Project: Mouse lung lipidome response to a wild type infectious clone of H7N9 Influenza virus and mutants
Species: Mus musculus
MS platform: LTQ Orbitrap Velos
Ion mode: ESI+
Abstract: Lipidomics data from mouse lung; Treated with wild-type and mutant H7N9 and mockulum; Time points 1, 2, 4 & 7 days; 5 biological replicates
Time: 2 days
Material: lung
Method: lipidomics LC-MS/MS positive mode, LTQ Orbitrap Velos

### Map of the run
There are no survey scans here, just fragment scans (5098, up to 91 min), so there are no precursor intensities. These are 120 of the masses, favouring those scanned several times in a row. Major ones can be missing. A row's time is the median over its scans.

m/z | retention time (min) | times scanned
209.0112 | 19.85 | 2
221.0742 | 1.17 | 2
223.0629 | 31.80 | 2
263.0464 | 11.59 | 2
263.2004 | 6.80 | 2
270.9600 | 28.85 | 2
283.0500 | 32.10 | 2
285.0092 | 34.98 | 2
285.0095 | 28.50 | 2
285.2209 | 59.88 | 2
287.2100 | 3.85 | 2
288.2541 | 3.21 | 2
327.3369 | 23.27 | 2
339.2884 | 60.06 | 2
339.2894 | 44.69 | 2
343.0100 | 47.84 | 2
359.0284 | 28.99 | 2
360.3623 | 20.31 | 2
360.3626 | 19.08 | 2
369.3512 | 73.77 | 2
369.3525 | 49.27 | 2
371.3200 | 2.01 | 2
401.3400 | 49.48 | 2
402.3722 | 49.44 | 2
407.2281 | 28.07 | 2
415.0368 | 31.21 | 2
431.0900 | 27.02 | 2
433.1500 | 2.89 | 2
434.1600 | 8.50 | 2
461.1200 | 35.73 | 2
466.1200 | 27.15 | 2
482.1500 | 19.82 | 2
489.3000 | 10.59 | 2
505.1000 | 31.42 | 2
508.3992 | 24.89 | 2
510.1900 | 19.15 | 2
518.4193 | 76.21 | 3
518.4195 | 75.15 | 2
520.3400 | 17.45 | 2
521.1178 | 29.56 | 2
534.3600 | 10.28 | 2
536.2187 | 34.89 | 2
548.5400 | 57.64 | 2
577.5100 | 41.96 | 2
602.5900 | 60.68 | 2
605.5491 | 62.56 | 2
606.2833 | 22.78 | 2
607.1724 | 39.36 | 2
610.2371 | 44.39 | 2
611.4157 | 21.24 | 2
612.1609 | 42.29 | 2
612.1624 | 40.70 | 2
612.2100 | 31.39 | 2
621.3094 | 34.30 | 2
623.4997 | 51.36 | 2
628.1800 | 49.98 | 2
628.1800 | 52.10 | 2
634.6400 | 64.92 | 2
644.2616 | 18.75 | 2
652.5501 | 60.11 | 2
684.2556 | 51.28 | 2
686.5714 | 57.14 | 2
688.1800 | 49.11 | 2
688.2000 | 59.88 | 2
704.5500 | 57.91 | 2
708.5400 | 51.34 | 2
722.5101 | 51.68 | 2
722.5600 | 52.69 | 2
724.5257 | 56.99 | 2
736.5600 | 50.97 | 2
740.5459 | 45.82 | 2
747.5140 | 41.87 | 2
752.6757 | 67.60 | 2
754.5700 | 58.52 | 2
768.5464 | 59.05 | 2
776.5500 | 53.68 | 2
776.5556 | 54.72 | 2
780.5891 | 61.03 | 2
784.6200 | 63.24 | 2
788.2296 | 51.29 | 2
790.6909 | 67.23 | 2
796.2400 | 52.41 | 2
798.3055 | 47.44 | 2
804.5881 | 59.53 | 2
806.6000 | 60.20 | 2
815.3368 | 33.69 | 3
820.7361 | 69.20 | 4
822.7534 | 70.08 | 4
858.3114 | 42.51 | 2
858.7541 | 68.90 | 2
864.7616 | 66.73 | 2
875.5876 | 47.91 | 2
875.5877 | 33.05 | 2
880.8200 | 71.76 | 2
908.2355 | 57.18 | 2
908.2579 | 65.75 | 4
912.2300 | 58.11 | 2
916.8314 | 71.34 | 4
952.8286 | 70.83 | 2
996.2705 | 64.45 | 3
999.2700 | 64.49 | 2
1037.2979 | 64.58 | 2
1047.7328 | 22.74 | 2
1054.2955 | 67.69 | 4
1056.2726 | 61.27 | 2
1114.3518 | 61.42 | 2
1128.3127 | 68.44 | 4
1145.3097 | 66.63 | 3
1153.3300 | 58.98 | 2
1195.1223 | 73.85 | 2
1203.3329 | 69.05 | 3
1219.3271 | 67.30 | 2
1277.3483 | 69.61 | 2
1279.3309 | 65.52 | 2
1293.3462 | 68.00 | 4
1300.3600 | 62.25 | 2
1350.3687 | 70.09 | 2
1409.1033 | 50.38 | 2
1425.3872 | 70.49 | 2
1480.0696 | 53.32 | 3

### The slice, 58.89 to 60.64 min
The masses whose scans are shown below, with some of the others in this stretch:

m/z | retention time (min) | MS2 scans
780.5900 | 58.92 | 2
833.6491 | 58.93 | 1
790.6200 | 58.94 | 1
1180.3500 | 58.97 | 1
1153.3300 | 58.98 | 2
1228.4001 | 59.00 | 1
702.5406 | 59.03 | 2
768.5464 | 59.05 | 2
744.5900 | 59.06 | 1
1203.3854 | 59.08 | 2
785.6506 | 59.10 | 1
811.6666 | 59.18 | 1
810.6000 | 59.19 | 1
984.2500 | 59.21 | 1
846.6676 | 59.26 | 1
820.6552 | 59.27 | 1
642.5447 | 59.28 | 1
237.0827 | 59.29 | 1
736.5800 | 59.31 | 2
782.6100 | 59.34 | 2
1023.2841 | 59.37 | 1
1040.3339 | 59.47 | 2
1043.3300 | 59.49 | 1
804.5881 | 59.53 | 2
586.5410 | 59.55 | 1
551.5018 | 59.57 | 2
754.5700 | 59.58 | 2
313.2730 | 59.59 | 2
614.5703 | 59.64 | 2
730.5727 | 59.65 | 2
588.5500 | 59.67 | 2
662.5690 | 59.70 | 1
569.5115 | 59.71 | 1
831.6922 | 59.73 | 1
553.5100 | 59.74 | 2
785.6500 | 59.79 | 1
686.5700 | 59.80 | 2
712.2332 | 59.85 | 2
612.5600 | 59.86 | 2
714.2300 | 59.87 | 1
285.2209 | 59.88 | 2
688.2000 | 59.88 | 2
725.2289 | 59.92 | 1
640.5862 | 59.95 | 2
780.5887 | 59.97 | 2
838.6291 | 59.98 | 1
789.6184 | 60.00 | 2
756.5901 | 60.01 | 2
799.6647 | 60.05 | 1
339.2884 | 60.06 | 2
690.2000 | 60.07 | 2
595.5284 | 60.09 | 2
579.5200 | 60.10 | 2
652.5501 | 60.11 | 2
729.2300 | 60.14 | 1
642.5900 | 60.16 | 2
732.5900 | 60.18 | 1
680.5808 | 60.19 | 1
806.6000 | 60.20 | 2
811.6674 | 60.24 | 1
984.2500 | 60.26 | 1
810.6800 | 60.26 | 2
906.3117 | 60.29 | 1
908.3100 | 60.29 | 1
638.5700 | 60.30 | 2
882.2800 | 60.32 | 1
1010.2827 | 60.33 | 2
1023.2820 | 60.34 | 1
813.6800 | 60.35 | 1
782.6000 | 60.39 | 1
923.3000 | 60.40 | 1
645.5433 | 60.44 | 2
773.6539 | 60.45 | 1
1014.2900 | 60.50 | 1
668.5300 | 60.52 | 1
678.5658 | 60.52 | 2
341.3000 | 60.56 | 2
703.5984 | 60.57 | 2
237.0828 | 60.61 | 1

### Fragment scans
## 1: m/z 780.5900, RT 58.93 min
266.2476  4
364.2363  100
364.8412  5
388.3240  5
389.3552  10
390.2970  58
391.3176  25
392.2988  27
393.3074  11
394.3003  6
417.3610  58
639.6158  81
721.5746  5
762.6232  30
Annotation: Best ion formula, uncertain: C45H83NO7P+.

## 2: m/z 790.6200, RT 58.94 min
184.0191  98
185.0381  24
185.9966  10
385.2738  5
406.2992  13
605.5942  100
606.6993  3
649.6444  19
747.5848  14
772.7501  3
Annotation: Best ion formula, uncertain: C44H87NO8P+. What was isolated is the M+2 isotope of that ion.

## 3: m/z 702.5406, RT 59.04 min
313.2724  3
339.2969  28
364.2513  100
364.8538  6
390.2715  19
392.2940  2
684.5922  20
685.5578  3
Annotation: The ion is C39H77NO7P+. Confidence 0.97. Class: Glycerophospholipids. This scan alone may not settle the call.

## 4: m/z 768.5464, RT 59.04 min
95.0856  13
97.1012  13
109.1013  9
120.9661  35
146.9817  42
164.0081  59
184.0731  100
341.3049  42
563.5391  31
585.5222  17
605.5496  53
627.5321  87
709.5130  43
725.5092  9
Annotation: By mass alone: 109.1013 C8H13+, 97.1012 C7H13+, 95.0856 C7H11+. No confident formula. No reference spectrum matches.

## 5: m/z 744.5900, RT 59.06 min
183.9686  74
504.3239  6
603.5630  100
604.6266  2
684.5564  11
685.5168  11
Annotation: Precursor loses C3H9N to 685.5168. Best ion formula, uncertain: C42H83NO7P+. Confidence 0.72.

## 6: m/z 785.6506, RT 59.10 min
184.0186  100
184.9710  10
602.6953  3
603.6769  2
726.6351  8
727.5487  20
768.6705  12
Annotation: Best ion formula, uncertain: C45H90N2O6P+. This scan alone may not settle the call.

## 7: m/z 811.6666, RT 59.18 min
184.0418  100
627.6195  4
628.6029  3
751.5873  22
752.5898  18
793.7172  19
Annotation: Best ion formula, uncertain: C47H92N2O6P+. Another ion of the same compound would help confirm this.

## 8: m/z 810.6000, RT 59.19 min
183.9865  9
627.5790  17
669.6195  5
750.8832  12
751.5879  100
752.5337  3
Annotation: Tentatively the lipid PC 38:4 (C46H84NO8P, [M+H]+). Confidence 0.67.

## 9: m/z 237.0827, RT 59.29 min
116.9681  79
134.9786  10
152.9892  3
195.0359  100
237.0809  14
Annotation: Reads as inorganic or metal-containing ion. Confidence 0.93.

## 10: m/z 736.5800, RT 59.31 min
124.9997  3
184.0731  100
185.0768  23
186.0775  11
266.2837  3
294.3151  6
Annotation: Tentatively the lipid PC O-32:0;O (C40H82NO8P, [M+H]+). Confidence 0.83.

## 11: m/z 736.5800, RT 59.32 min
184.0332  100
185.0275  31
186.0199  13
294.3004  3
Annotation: Best ion formula, uncertain: C40H83NO8P+. This scan alone may not settle the call.

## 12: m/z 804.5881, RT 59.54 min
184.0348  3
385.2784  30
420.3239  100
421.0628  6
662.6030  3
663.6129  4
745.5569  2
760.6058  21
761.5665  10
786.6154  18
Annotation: Best ion formula, uncertain: C47H83NO7P+. Confidence 0.79.

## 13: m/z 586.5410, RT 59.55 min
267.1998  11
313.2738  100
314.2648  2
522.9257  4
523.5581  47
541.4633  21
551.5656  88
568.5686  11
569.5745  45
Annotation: Best ion formula, uncertain: C35H72NO5+.

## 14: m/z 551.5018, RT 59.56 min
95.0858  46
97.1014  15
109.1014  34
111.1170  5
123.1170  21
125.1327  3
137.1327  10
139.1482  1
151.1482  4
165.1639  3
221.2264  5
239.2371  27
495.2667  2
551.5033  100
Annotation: The ion is C35H67O4+. Confidence 1.00.

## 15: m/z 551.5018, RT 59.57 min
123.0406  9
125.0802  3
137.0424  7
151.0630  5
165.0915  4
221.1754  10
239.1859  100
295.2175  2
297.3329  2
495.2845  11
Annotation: The ion is C35H67O4+. This scan alone may not settle the call.

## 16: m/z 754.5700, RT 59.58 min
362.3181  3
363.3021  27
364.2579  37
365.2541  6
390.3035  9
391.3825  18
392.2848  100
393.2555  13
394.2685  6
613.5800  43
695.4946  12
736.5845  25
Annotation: Best ion formula, uncertain: C43H81NO7P+. This scan alone may not settle the call. Confidence 0.88.

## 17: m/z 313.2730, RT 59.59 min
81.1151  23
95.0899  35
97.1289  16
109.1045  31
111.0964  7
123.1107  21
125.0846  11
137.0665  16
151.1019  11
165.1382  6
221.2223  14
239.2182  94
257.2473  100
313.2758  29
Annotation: Best ion formula, uncertain: C19H37O3+. Some main peaks are unassigned, so the spectrum may be mixed.

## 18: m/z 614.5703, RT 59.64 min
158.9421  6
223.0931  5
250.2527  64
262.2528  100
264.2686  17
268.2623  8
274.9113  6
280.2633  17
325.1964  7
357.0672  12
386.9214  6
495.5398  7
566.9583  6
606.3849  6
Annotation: Likely the lipid Cer 37:0;O4 (C37H75NO5, [M+H]+). This scan alone may not settle the call. Confidence 0.70.

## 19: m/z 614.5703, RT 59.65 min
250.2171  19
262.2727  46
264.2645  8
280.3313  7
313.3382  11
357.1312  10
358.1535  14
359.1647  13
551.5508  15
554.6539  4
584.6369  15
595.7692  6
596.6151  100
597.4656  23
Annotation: Best ion formula, uncertain: C37H76NO5+. This scan alone may not settle the call. Some main peaks are unassigned, so the spectrum may be mixed.

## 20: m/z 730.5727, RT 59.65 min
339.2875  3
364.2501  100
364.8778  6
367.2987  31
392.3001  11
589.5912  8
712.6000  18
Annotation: Best ion formula, uncertain: C41H81NO7P+. This scan alone may not settle the call. Confidence 0.75.

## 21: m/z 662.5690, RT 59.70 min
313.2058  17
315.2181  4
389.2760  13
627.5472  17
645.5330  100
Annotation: Best ion formula, uncertain: C41H76NO5+.

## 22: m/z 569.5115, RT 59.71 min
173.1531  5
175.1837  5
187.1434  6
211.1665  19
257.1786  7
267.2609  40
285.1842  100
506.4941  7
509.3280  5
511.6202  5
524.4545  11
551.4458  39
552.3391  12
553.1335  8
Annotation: Best ion formula, uncertain: C35H69O5+. This scan alone may not settle the call.

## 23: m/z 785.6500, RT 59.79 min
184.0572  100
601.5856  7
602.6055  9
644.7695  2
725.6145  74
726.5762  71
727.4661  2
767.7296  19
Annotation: Precursor loses C3H9N to 726.5762. Best ion formula, uncertain: C45H90N2O6P+. This scan alone may not settle the call.

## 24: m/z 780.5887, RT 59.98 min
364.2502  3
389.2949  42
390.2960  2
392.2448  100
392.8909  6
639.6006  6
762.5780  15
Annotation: Precursor loses H2O to 762.5780. Best ion formula, uncertain: C45H83NO7P+.

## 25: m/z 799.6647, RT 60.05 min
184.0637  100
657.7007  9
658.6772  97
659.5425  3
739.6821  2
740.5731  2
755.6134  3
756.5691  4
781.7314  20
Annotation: Best ion formula, uncertain: C46H92N2O6P+. This scan alone may not settle the call.

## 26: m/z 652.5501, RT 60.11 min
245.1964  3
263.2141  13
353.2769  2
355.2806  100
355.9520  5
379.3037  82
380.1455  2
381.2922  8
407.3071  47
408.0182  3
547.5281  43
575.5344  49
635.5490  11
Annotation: The ion is C39H74NO6+. This scan alone may not settle the call.

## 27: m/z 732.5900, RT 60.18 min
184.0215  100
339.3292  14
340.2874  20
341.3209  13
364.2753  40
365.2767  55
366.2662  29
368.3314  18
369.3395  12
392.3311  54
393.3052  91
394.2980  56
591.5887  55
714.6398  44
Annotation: Best ion formula, uncertain: C41H83NO7P+. This scan alone may not settle the call.

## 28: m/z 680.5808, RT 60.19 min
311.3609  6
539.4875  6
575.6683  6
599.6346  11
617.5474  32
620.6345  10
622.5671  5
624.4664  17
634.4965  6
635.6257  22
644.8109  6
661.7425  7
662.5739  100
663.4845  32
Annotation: Precursor loses H2O to 662.5739. Best ion formula, uncertain: C41H78NO6+. Confidence 0.89.

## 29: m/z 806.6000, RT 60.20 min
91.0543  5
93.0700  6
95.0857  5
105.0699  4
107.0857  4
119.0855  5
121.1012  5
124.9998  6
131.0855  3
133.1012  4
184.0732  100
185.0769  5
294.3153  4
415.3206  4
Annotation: Best ion formula, uncertain: C47H85NO7P+. Confidence 0.87.

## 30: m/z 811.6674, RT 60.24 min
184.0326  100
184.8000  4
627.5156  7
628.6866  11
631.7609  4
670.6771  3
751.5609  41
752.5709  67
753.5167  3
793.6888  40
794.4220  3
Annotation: Best ion formula, uncertain: C45H93N2NaO6P+. This scan alone may not settle the call. Some main peaks are unassigned, so the spectrum may be mixed.

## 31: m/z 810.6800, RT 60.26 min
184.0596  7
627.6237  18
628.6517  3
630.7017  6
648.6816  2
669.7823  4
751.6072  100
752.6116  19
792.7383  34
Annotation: Precursor loses C3H9N to 751.6072. Best ion formula, uncertain: C48H92NO8+. This scan alone may not settle the call. Confidence 0.82.

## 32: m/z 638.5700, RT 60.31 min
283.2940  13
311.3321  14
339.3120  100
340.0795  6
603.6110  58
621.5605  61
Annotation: Reads as inorganic or metal-containing ion. Confidence 0.80.

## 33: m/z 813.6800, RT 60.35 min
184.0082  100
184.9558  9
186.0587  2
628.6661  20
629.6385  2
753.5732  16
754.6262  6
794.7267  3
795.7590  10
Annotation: Tentatively the lipid SM 42:2;O2 (C47H93N2O6P, [M+H]+). Another ion of the same compound would help confirm this. Confidence 0.59.

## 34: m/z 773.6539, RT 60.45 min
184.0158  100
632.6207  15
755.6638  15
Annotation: Tentatively the lipid PE-Cer 42:1;O2 (C44H89N2O6P, [M+H]+). This scan alone may not settle the call. Confidence 0.53.

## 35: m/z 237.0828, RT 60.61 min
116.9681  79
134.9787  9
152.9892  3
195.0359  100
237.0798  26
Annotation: Reads as inorganic or metal-containing ion. Confidence 0.93.

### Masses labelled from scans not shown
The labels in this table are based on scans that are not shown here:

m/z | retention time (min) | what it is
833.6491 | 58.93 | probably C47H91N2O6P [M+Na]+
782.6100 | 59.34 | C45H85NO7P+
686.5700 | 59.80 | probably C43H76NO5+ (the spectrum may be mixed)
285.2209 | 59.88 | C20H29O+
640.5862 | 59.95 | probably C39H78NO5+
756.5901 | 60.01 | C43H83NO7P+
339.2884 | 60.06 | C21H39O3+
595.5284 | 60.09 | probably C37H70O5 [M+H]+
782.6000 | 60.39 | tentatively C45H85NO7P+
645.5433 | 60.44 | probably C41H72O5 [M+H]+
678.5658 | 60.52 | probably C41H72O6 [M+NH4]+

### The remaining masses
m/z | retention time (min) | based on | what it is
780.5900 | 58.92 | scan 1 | tentatively C45H83NO7P+
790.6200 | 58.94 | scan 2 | perhaps an isotope peak of C44H87NO8P+
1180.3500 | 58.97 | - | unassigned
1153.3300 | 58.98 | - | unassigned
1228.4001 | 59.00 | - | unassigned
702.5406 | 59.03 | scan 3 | probably C39H77NO7P+
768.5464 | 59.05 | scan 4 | unassigned
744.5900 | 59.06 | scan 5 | tentatively C42H83NO7P+
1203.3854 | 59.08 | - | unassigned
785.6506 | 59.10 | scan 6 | tentatively C45H90N2O6P+
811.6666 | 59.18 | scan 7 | tentatively C47H92N2O6P+
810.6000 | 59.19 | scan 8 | tentatively PC 38:4, C46H84NO8P [M+H]+
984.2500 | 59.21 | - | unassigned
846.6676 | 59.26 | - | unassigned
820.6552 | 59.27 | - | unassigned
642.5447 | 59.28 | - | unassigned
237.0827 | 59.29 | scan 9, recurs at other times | probably an inorganic or metal-containing ion (perhaps background, or a peak's tail)
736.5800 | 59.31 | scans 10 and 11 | tentatively PC O-32:0;O, C40H82NO8P [M+H]+
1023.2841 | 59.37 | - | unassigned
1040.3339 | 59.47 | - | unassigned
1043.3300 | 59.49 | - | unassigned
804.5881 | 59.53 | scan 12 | tentatively C47H83NO7P+
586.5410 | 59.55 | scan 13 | tentatively C35H72NO5+
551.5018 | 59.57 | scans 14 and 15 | C35H67O4+
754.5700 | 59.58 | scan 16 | tentatively C43H81NO7P+
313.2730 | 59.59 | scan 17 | tentatively C19H37O3+ (the spectrum may be mixed)
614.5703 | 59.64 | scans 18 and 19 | likely Cer 37:0;O4, C37H75NO5 [M+H]+
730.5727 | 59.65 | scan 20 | tentatively C41H81NO7P+
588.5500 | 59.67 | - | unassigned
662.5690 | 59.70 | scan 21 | tentatively C41H76NO5+
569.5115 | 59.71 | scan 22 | tentatively C35H69O5+
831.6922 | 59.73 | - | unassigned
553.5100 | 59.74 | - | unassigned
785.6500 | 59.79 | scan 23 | tentatively C45H90N2O6P+
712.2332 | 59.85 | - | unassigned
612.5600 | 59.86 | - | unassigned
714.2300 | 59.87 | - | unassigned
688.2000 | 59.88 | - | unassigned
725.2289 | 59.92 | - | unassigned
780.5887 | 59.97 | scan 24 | tentatively C45H83NO7P+
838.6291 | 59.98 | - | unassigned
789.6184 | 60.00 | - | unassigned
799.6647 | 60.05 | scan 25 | tentatively C46H92N2O6P+
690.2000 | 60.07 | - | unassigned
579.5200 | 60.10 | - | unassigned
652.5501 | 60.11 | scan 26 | probably C39H74NO6+
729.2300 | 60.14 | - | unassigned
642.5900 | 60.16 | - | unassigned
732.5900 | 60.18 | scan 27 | tentatively C41H83NO7P+
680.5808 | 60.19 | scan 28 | tentatively C41H78NO6+
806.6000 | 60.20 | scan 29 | tentatively C47H85NO7P+
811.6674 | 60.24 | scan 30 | tentatively C45H93N2NaO6P+ (the spectrum may be mixed)
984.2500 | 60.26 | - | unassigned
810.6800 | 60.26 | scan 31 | tentatively C48H92NO8+
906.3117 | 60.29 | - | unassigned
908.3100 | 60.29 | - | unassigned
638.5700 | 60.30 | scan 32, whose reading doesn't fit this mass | unassigned
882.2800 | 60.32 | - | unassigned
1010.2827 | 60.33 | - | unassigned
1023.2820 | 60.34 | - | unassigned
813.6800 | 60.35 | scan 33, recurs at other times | tentatively SM 42:2;O2, C47H93N2O6P [M+H]+ (perhaps background, or a peak's tail)
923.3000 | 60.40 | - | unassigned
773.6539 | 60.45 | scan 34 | tentatively PE-Cer 42:1;O2, C44H89N2O6P [M+H]+
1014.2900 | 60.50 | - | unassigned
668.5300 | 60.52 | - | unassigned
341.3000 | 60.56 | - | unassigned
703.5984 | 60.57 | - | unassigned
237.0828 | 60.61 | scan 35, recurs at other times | probably an inorganic or metal-containing ion (perhaps background, or a peak's tail)